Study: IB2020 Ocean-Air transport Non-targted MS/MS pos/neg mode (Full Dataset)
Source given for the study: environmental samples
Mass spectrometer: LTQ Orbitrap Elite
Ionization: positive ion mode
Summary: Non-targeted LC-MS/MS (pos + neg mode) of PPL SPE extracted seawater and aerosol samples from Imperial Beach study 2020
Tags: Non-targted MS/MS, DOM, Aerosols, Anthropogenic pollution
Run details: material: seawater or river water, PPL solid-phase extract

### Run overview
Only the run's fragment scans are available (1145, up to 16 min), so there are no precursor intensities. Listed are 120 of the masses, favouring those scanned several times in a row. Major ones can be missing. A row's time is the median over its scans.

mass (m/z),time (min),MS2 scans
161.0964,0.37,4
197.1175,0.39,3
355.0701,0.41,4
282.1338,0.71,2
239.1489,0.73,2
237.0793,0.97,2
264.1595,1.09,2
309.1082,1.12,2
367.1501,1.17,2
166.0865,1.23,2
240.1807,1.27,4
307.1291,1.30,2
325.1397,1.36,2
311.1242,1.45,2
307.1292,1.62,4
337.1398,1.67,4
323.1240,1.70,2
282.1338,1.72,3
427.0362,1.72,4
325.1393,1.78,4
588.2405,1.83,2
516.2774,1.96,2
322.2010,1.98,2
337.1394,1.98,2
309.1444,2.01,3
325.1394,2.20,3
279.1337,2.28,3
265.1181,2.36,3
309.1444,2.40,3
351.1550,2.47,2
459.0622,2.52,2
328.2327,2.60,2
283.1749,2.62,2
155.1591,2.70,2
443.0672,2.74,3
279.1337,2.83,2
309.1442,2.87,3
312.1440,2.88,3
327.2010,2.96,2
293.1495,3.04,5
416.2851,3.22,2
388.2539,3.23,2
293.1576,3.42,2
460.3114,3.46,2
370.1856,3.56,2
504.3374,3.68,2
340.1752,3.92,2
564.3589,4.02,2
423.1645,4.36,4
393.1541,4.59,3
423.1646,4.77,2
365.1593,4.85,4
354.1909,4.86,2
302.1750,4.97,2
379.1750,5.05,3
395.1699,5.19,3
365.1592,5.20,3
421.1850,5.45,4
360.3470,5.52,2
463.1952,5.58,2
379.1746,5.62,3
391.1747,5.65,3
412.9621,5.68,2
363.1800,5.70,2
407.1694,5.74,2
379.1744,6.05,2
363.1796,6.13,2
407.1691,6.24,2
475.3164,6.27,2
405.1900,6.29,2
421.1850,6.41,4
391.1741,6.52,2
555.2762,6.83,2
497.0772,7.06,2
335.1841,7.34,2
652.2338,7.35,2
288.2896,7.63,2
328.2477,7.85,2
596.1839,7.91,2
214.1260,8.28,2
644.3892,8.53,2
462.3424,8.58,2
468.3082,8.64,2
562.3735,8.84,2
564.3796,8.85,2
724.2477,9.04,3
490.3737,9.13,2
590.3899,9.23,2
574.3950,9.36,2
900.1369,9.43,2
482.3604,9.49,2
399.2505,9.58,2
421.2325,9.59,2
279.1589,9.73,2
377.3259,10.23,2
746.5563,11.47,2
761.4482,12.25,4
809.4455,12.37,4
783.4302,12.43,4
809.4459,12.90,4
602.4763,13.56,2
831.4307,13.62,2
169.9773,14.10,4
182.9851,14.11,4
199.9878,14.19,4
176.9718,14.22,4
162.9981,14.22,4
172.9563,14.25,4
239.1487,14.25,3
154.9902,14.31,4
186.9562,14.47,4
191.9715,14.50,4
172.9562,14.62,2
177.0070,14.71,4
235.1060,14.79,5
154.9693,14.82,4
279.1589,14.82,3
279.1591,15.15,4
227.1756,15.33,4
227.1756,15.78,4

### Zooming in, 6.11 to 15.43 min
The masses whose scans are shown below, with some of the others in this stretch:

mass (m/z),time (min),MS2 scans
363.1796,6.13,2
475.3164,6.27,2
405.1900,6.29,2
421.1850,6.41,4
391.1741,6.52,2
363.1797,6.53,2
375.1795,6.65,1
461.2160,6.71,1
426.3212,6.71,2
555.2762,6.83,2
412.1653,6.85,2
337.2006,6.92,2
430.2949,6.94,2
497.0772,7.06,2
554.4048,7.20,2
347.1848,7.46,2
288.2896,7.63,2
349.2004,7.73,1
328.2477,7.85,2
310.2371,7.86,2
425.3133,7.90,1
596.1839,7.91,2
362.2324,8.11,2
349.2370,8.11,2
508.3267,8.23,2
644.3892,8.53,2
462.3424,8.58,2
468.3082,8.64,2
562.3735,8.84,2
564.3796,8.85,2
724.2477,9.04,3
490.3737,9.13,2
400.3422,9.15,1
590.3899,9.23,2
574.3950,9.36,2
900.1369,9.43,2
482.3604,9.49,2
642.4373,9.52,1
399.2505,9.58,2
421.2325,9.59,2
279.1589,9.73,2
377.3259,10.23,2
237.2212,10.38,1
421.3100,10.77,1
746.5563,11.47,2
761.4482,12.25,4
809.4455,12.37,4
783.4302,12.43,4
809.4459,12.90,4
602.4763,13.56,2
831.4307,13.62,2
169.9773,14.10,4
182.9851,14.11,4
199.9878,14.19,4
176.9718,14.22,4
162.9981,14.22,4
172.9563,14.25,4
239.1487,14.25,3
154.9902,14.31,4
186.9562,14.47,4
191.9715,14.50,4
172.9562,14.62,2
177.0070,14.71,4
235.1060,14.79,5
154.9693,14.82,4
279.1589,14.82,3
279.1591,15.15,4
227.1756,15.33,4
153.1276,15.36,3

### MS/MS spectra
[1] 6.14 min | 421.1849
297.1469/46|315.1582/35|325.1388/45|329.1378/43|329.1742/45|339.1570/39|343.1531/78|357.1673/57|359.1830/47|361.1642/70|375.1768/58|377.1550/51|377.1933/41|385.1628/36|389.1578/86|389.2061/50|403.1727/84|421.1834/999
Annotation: Likely formula C22H28O8 ([M+H]+, ion C22H29O8+).
Peak assignments:
  297.1469: C19H21O3+
  315.1582: C19H23O4+
  329.1378: C19H21O5+
  329.1742: C20H25O4+
  339.1570: C21H23O4+
  343.1531: C20H23O5+
  357.1673: C21H25O5+
  359.1830: C21H27O5+
  361.1642: C20H25O6+
  377.1933: C21H29O6+
  385.1628: C22H25O6+
  389.1578: C21H25O7+
  403.1727: C22H27O7+
  421.1834: precursor

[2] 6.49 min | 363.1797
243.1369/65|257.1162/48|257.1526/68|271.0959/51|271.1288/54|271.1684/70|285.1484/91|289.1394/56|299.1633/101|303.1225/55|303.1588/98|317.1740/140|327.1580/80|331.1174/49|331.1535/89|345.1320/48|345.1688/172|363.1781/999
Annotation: Likely formula C20H26O6 ([M+H]+, ion C20H27O6+).
Peak assignments:
  243.1369: C16H19O2+
  257.1162: C16H17O3+
  257.1526: C17H21O2+
  271.1684: C18H23O2+
  299.1633: C19H23O3+
  303.1225: C17H19O5+
  303.1588: C18H23O4+
  317.1740: C19H25O4+
  327.1580: C20H23O4+
  331.1535: C19H23O5+
  345.1688: C20H25O5+
  363.1781: precursor

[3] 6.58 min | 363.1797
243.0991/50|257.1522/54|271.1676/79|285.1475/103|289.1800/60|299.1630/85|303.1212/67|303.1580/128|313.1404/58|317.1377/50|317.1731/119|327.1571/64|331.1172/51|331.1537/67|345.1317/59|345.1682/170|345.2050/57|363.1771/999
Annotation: Likely formula C20H26O6 ([M+H]+, ion C20H27O6+).
Peak assignments:
  257.1522: C17H21O2+
  271.1676: C18H23O2+
  285.1475: C18H21O3+
  299.1630: C19H23O3+
  303.1212: C17H19O5+
  303.1580: C18H23O4+
  317.1377: C18H21O5+
  317.1731: C19H25O4+
  327.1571: C20H23O4+
  331.1537: C19H23O5+
  345.1682: C20H25O5+
  363.1771: precursor

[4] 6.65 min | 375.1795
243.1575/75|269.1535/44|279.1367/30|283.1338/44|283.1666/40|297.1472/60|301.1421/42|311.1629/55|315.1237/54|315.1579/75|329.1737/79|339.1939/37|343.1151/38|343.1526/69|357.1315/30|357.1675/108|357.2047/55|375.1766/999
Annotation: Likely formula C21H26O6 ([M+H]+, ion C21H27O6+).
Peak assignments:
  243.1575: C13H23O4+
  269.1535: C18H21O2+
  279.1367: C19H19O2+
  297.1472: C19H21O3+
  301.1421: C18H21O4+
  311.1629: C20H23O3+
  315.1579: C19H23O4+
  329.1737: C20H25O4+
  343.1526: C20H23O5+
  357.1675: C21H25O5+
  375.1766: precursor

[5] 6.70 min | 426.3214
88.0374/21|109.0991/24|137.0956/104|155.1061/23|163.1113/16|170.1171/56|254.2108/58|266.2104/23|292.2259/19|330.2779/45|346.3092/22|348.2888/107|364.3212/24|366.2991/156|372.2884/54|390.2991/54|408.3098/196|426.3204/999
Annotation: Likely formula C24H43NO5 ([M+H]+, ion C24H44NO5+).
Peak assignments:
  137.0956: C9H13O+
  155.1061: C9H15O2+
  163.1113: C11H15O+
  170.1171: C9H16NO2+
  254.2108: C15H28NO2+
  266.2104: C16H28NO2+
  292.2259: C18H30NO2+
  330.2779: C22H36NO+
  346.3092: C23H40NO+
  348.2888: C22H38NO2+
  366.2991: C22H40NO3+
  372.2884: C24H38NO2+
  390.2991: C24H40NO3+
  408.3098: C24H42NO4+
  426.3204: precursor

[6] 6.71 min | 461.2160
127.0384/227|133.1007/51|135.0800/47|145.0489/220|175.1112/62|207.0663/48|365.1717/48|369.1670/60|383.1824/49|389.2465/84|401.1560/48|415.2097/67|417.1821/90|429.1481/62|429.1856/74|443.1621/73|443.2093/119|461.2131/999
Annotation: The ion is C25H33O8+.
Peak assignments:
  127.0384: C6H7O3+
  133.1007: C10H13+
  135.0800: C9H11O+
  145.0489: C6H9O4+
  175.1112: C12H15O+
  415.2097: C24H31O6+
  461.2131: precursor

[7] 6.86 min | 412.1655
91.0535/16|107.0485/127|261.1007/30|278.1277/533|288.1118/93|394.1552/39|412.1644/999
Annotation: C25H21N3O3, seen as [M+H]+. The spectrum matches Coelenteramide, O=C(Cc1ccc(O)cc1)Nc1ncc(-c2ccc(O)cc2)nc1Cc1ccccc1 (MSI level 2). A positional isomer or stereoisomer could give the same spectrum.
Peak assignments:
  91.0535: C7H7+ benzyl/tropylium
  107.0485: C7H7O+ hydroxybenzyl
  261.1007: C17H13N2O+ (piece *c1ncc(-c2ccc(O)cc2)nc1Cc1ccccc1)
  278.1277: C17H16N3O+ (piece *Nc1ncc(-c2ccc(O)cc2)nc1Cc1ccccc1)
  288.1118: C18H14N3O+
  412.1644: precursor

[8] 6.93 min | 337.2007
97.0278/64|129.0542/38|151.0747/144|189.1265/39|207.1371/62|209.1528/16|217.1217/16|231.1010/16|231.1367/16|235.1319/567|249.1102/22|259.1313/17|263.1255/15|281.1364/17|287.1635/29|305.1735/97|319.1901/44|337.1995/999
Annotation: The ion is C19H29O5+.
Peak assignments:
  97.0278: C5H5O2+
  129.0542: C6H9O3+
  151.0747: C9H11O2+
  189.1265: C13H17O+
  207.1371: C13H19O2+
  235.1319: C14H19O3+
  287.1635: C18H23O3+
  305.1735: C18H25O4+
  319.1901: C19H27O4+
  337.1995: precursor

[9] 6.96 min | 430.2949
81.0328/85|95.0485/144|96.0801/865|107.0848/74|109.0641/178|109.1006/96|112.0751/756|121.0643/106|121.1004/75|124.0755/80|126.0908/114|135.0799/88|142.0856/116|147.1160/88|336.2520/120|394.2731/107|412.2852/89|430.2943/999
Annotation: The ion is C26H40NO4+.
Peak assignments:
  81.0328: C5H5O+
  95.0485: C6H7O+
  96.0801: C6H10N+
  107.0848: C8H11+
  109.0641: C7H9O+
  109.1006: C8H13+
  112.0751: C6H10NO+
  121.0643: C8H9O+
  121.1004: C9H13+
  124.0755: C7H10NO+
  126.0908: C7H12NO+
  135.0799: C9H11O+
  142.0856: C7H12NO2+
  147.1160: C11H15+
  336.2520: C20H34NO3+
  394.2731: C26H36NO2+
  430.2943: precursor

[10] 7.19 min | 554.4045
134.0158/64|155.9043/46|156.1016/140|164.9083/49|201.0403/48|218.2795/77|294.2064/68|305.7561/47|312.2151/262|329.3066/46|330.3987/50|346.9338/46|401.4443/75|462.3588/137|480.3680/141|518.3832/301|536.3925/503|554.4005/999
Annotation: The ion is C31H56NO7+.
Peak assignments:
  156.1016: C8H14NO2+
  312.2151: C17H30NO4+
  480.3680: C28H50NO5+
  518.3832: C31H52NO5+
  536.3925: C31H54NO6+
  554.4005: precursor

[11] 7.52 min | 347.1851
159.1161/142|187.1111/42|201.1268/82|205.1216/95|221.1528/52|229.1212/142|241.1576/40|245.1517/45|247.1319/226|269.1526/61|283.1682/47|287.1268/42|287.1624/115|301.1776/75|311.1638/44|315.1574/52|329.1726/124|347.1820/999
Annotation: The ion is C20H27O5+.
Peak assignments:
  159.1161: C12H15+
  187.1111: C13H15O+
  201.1268: C14H17O+
  205.1216: C13H17O2+
  221.1528: C14H21O2+
  229.1212: C15H17O2+
  241.1576: C17H21O+
  245.1517: C16H21O2+
  247.1319: C15H19O3+
  269.1526: C18H21O2+
  283.1682: C19H23O2+
  287.1268: C17H19O4+
  287.1624: C18H23O3+
  311.1638: C20H23O3+
  315.1574: C19H23O4+
  329.1726: C20H25O4+
  347.1820: precursor

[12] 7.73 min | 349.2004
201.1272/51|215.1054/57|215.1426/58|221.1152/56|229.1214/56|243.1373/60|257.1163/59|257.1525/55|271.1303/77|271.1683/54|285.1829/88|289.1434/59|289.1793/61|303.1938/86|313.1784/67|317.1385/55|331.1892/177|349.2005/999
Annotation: Likely formula C20H28O5 ([M+H]+, ion C20H29O5+).
Peak assignments:
  201.1272: C14H17O+
  215.1054: C14H15O2+
  215.1426: C15H19O+
  229.1214: C15H17O2+
  243.1373: C16H19O2+
  257.1525: C17H21O2+
  271.1683: C18H23O2+
  285.1829: C19H25O2+
  289.1793: C18H25O3+
  303.1938: C19H27O3+
  313.1784: C20H25O3+
  331.1892: C20H27O4+
  349.2005: precursor

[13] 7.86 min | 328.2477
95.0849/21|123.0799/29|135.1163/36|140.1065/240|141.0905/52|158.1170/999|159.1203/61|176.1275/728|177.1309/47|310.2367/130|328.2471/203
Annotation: C18H33NO4, [M+H]+, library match (level 2). SMILES C1CCCCCCC(=O)NC(CC(C)C)C(O)CC(=O)OC1C.
Peak assignments:
  123.0799: C8H11O+
  135.1163: C10H15+
  140.1065: C8H14NO+
  158.1170: C8H16NO2+
  176.1275: C8H18NO3+
  310.2367: C18H32NO3+
  328.2471: precursor

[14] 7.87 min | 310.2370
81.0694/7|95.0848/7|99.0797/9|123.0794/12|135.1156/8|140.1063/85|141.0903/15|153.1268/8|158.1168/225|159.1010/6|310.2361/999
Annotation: Elutes with scan 13, and together they fit one molecule, C18H33NO4, as [M+H]+ there and [M+H-H2O]+ here. That would make the ion C18H32NO3+.
Peak assignments:
  123.0794: C8H11O+
  140.1063: C8H14NO+
  141.0903: C8H13O2+
  158.1168: C8H16NO2+
  310.2361: precursor

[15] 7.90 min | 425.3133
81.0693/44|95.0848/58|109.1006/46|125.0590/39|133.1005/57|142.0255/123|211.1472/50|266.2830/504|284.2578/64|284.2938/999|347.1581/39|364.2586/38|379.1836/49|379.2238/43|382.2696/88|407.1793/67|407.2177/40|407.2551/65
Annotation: Likely formula C20H45N2O5P ([M+H]+, ion C20H46N2O5P+). Class: Organic phosphoric acids and derivatives.
Chance of each structure for C20H45N2O5P [M+H]+:
  CCCCCCCCCCCCCCCC(O)C(N)COP(=O)(O)OCCN (in silico): 19%
  other: 81%
Peak assignments:
  81.0693: C6H9+
  95.0848: C7H11+
  109.1006: C8H13+
  133.1005: C10H13+
  142.0255: C2H9NO4P+
  211.1472: C16H19+
  266.2830: C18H36N+
  284.2578: C17H34NO2+
  284.2938: C18H38NO+
  382.2696: C18H41NO5P+

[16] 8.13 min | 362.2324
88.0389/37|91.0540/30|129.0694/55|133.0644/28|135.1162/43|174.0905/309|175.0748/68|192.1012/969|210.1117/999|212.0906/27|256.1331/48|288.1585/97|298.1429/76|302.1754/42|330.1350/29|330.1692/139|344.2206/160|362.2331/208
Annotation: Likely formula C21H31NO4 ([M+H]+, ion C21H32NO4+).
Peak assignments:
  129.0694: C10H9+
  135.1162: C10H15+
  174.0905: C11H12NO+
  175.0748: C11H11O2+
  192.1012: C11H14NO2+
  210.1117: C11H16NO3+
  288.1585: C17H22NO3+
  344.2206: C21H30NO3+
  362.2331: precursor

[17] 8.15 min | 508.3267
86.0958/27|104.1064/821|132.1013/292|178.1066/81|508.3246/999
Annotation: The ion is C28H46NO7+.
Peak assignments:
  104.1064: C5H14NO+
  132.1013: C6H14NO2+
  178.1066: C7H16NO4+
  508.3246: precursor

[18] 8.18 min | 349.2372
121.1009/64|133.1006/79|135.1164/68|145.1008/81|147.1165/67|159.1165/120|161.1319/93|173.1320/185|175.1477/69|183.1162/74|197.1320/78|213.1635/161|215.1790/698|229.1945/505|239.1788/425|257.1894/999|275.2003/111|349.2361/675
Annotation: The ion is C21H33O4+.
Peak assignments:
  121.1009: C9H13+
  133.1006: C10H13+
  135.1164: C10H15+
  145.1008: C11H13+
  147.1165: C11H15+
  159.1165: C12H15+
  161.1319: C12H17+
  173.1320: C13H17+
  175.1477: C13H19+
  183.1162: C14H15+
  213.1635: C16H21+
  215.1790: C16H23+
  229.1945: C17H25+
  239.1788: C18H23+
  257.1894: C18H25O+
  275.2003: C18H27O2+
  349.2361: precursor

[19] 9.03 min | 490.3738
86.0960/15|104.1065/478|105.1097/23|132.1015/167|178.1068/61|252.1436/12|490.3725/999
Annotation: The ion is C26H52NO7+.
Peak assignments:
  104.1065: C5H14NO+
  132.1015: C6H14NO2+
  178.1068: C7H16NO4+
  490.3725: precursor

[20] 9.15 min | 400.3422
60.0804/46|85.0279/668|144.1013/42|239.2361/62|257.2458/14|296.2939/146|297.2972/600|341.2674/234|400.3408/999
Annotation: [M+H]+ of CAR 16:0, C23H45NO4 (rule-based lipid annotation).
Peak assignments:
  60.0804: C3H10N+
  85.0279: C4H5O2+
  144.1013: C7H14NO2+
  239.2361: C16H31O+
  296.2939: C19H38NO+
  341.2674: C20H37O4+
  400.3408: precursor

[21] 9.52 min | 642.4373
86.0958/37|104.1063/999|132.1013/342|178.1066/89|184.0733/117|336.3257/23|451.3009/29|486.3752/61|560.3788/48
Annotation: Ion formula probably C38H60NO7+.
Chance of each structure for C38H59NO7 [M+H]+:
  CCC=CCC=CCC=CCC=CCC=CCC=CCC=CCC=CCCC(=O)OCC(O)COC(OCC[N+](C)(C)C)C(=O)[O-] (in silico): 14%
  other: 86%
Peak assignments:
  104.1063: C5H14NO+
  132.1013: C6H14NO2+
  178.1066: C7H16NO4+

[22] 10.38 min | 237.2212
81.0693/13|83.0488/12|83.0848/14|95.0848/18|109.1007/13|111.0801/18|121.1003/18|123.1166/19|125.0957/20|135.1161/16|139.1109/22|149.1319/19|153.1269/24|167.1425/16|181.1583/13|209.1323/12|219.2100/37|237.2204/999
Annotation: The ion is C16H29O+.
Peak assignments:
  81.0693: C6H9+
  83.0488: C5H7O+
  83.0848: C6H11+
  95.0848: C7H11+
  109.1007: C8H13+
  111.0801: C7H11O+
  121.1003: C9H13+
  123.1166: C9H15+
  125.0957: C8H13O+
  135.1161: C10H15+
  139.1109: C9H15O+
  149.1319: C11H17+
  153.1269: C10H17O+
  167.1425: C11H19O+
  181.1583: C12H21O+
  219.2100: C16H27+
  237.2204: precursor

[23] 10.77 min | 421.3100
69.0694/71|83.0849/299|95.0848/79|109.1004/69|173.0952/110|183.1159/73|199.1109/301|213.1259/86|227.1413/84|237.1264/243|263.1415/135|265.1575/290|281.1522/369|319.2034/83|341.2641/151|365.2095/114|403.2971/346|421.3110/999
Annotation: The ion is C29H41O2+.
Peak assignments:
  69.0694: C5H9+
  83.0849: C6H11+
  95.0848: C7H11+
  109.1004: C8H13+
  173.0952: C12H13O+
  183.1159: C14H15+
  199.1109: C14H15O+
  213.1259: C15H17O+
  227.1413: C16H19O+
  237.1264: C17H17O+
  263.1415: C19H19O+
  265.1575: C19H21O+
  281.1522: C19H21O2+
  319.2034: C23H27O+
  403.2971: C29H39O+
  421.3110: precursor

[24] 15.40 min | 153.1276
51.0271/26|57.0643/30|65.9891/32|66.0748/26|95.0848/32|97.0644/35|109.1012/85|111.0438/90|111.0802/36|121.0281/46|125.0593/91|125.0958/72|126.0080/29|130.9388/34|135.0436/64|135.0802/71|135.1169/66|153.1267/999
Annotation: The ion is C10H17O+.

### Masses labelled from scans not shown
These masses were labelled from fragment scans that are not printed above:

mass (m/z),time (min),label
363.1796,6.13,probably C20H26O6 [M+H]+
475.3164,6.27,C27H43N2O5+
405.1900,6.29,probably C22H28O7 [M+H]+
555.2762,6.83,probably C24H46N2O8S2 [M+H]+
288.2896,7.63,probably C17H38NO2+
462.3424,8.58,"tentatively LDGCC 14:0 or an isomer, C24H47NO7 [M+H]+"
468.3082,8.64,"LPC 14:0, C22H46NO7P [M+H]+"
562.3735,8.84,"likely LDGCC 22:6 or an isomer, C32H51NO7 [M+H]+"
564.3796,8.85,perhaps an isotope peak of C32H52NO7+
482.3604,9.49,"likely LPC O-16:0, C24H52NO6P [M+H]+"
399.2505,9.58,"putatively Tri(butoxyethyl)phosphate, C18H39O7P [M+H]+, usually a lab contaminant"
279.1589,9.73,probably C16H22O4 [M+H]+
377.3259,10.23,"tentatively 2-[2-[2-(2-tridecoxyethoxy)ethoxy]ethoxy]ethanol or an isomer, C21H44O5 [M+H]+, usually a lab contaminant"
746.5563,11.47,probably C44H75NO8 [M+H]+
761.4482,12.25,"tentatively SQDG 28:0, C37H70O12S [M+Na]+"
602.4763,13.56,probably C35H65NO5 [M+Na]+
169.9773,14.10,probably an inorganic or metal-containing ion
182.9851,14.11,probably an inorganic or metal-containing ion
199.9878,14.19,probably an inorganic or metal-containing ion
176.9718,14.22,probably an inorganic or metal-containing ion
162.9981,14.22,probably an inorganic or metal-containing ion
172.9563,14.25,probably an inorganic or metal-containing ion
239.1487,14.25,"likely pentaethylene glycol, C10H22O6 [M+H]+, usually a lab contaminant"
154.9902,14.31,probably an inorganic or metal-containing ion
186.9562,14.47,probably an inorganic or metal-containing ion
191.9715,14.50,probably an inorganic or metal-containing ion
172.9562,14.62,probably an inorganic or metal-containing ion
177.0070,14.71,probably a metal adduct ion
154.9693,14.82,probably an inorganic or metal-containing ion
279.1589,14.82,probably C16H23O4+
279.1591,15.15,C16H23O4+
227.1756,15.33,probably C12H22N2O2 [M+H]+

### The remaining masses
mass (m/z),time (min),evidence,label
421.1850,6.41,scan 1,probably C22H28O8 [M+H]+
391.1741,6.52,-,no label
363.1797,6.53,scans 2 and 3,probably C20H26O6 [M+H]+
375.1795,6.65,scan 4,probably C21H26O6 [M+H]+
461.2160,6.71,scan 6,C25H33O8+
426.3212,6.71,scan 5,probably C24H43NO5 [M+H]+
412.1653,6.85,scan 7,"putatively Coelenteramide, C25H21N3O3 [M+H]+"
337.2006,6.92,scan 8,C19H29O5+
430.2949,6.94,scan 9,C26H40NO4+
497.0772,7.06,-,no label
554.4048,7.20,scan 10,C31H56NO7+
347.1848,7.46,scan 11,C20H27O5+
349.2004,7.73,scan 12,probably C20H28O5 [M+H]+
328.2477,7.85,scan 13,"putatively CC(C)CC1NC(=O)CCCCCCCC(C)OC(=O)CC1O, C18H33NO4 [M+H]+"
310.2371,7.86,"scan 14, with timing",probably [M+H-H2O]+ of the molecule that gives 328.2477 (putatively CC(C)CC1NC(=O)CCCCCCCC(C)OC(=O)CC1O)
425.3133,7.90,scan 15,probably C20H45N2O5P [M+H]+
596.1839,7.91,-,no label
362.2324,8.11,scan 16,probably C21H31NO4 [M+H]+
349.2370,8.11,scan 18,C21H33O4+
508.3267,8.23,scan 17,C28H46NO7+
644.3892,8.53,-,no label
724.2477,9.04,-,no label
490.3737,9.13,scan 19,C26H52NO7+
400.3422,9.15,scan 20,"CAR 16:0, C23H45NO4 [M+H]+"
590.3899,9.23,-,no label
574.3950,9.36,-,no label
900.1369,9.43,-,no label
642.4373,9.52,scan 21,tentatively C38H60NO7+
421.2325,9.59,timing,"probably [M+Na]+ of the molecule that gives 399.2505 (putatively Tri(butoxyethyl)phosphate), usually a lab contaminant"
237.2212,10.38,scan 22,C16H29O+
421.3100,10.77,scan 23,C29H41O2+
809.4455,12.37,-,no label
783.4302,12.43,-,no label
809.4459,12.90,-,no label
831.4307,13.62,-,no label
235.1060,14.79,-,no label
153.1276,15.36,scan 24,probably C10H17O+

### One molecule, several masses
- At 7.85 min, 2 masses probably come from one molecule, putatively CC(C)CC1NC(=O)CCCCCCCC(C)OC(=O)CC1O (C18H33NO4): 328.2477 [M+H]+ and 310.2371 [M+H-H2O]+.
- At 9.58 min, 2 masses probably come from one molecule, putatively Tri(butoxyethyl)phosphate (C18H39O7P), usually a lab contaminant: 399.2505 [M+H]+ and 421.2325 [M+Na]+.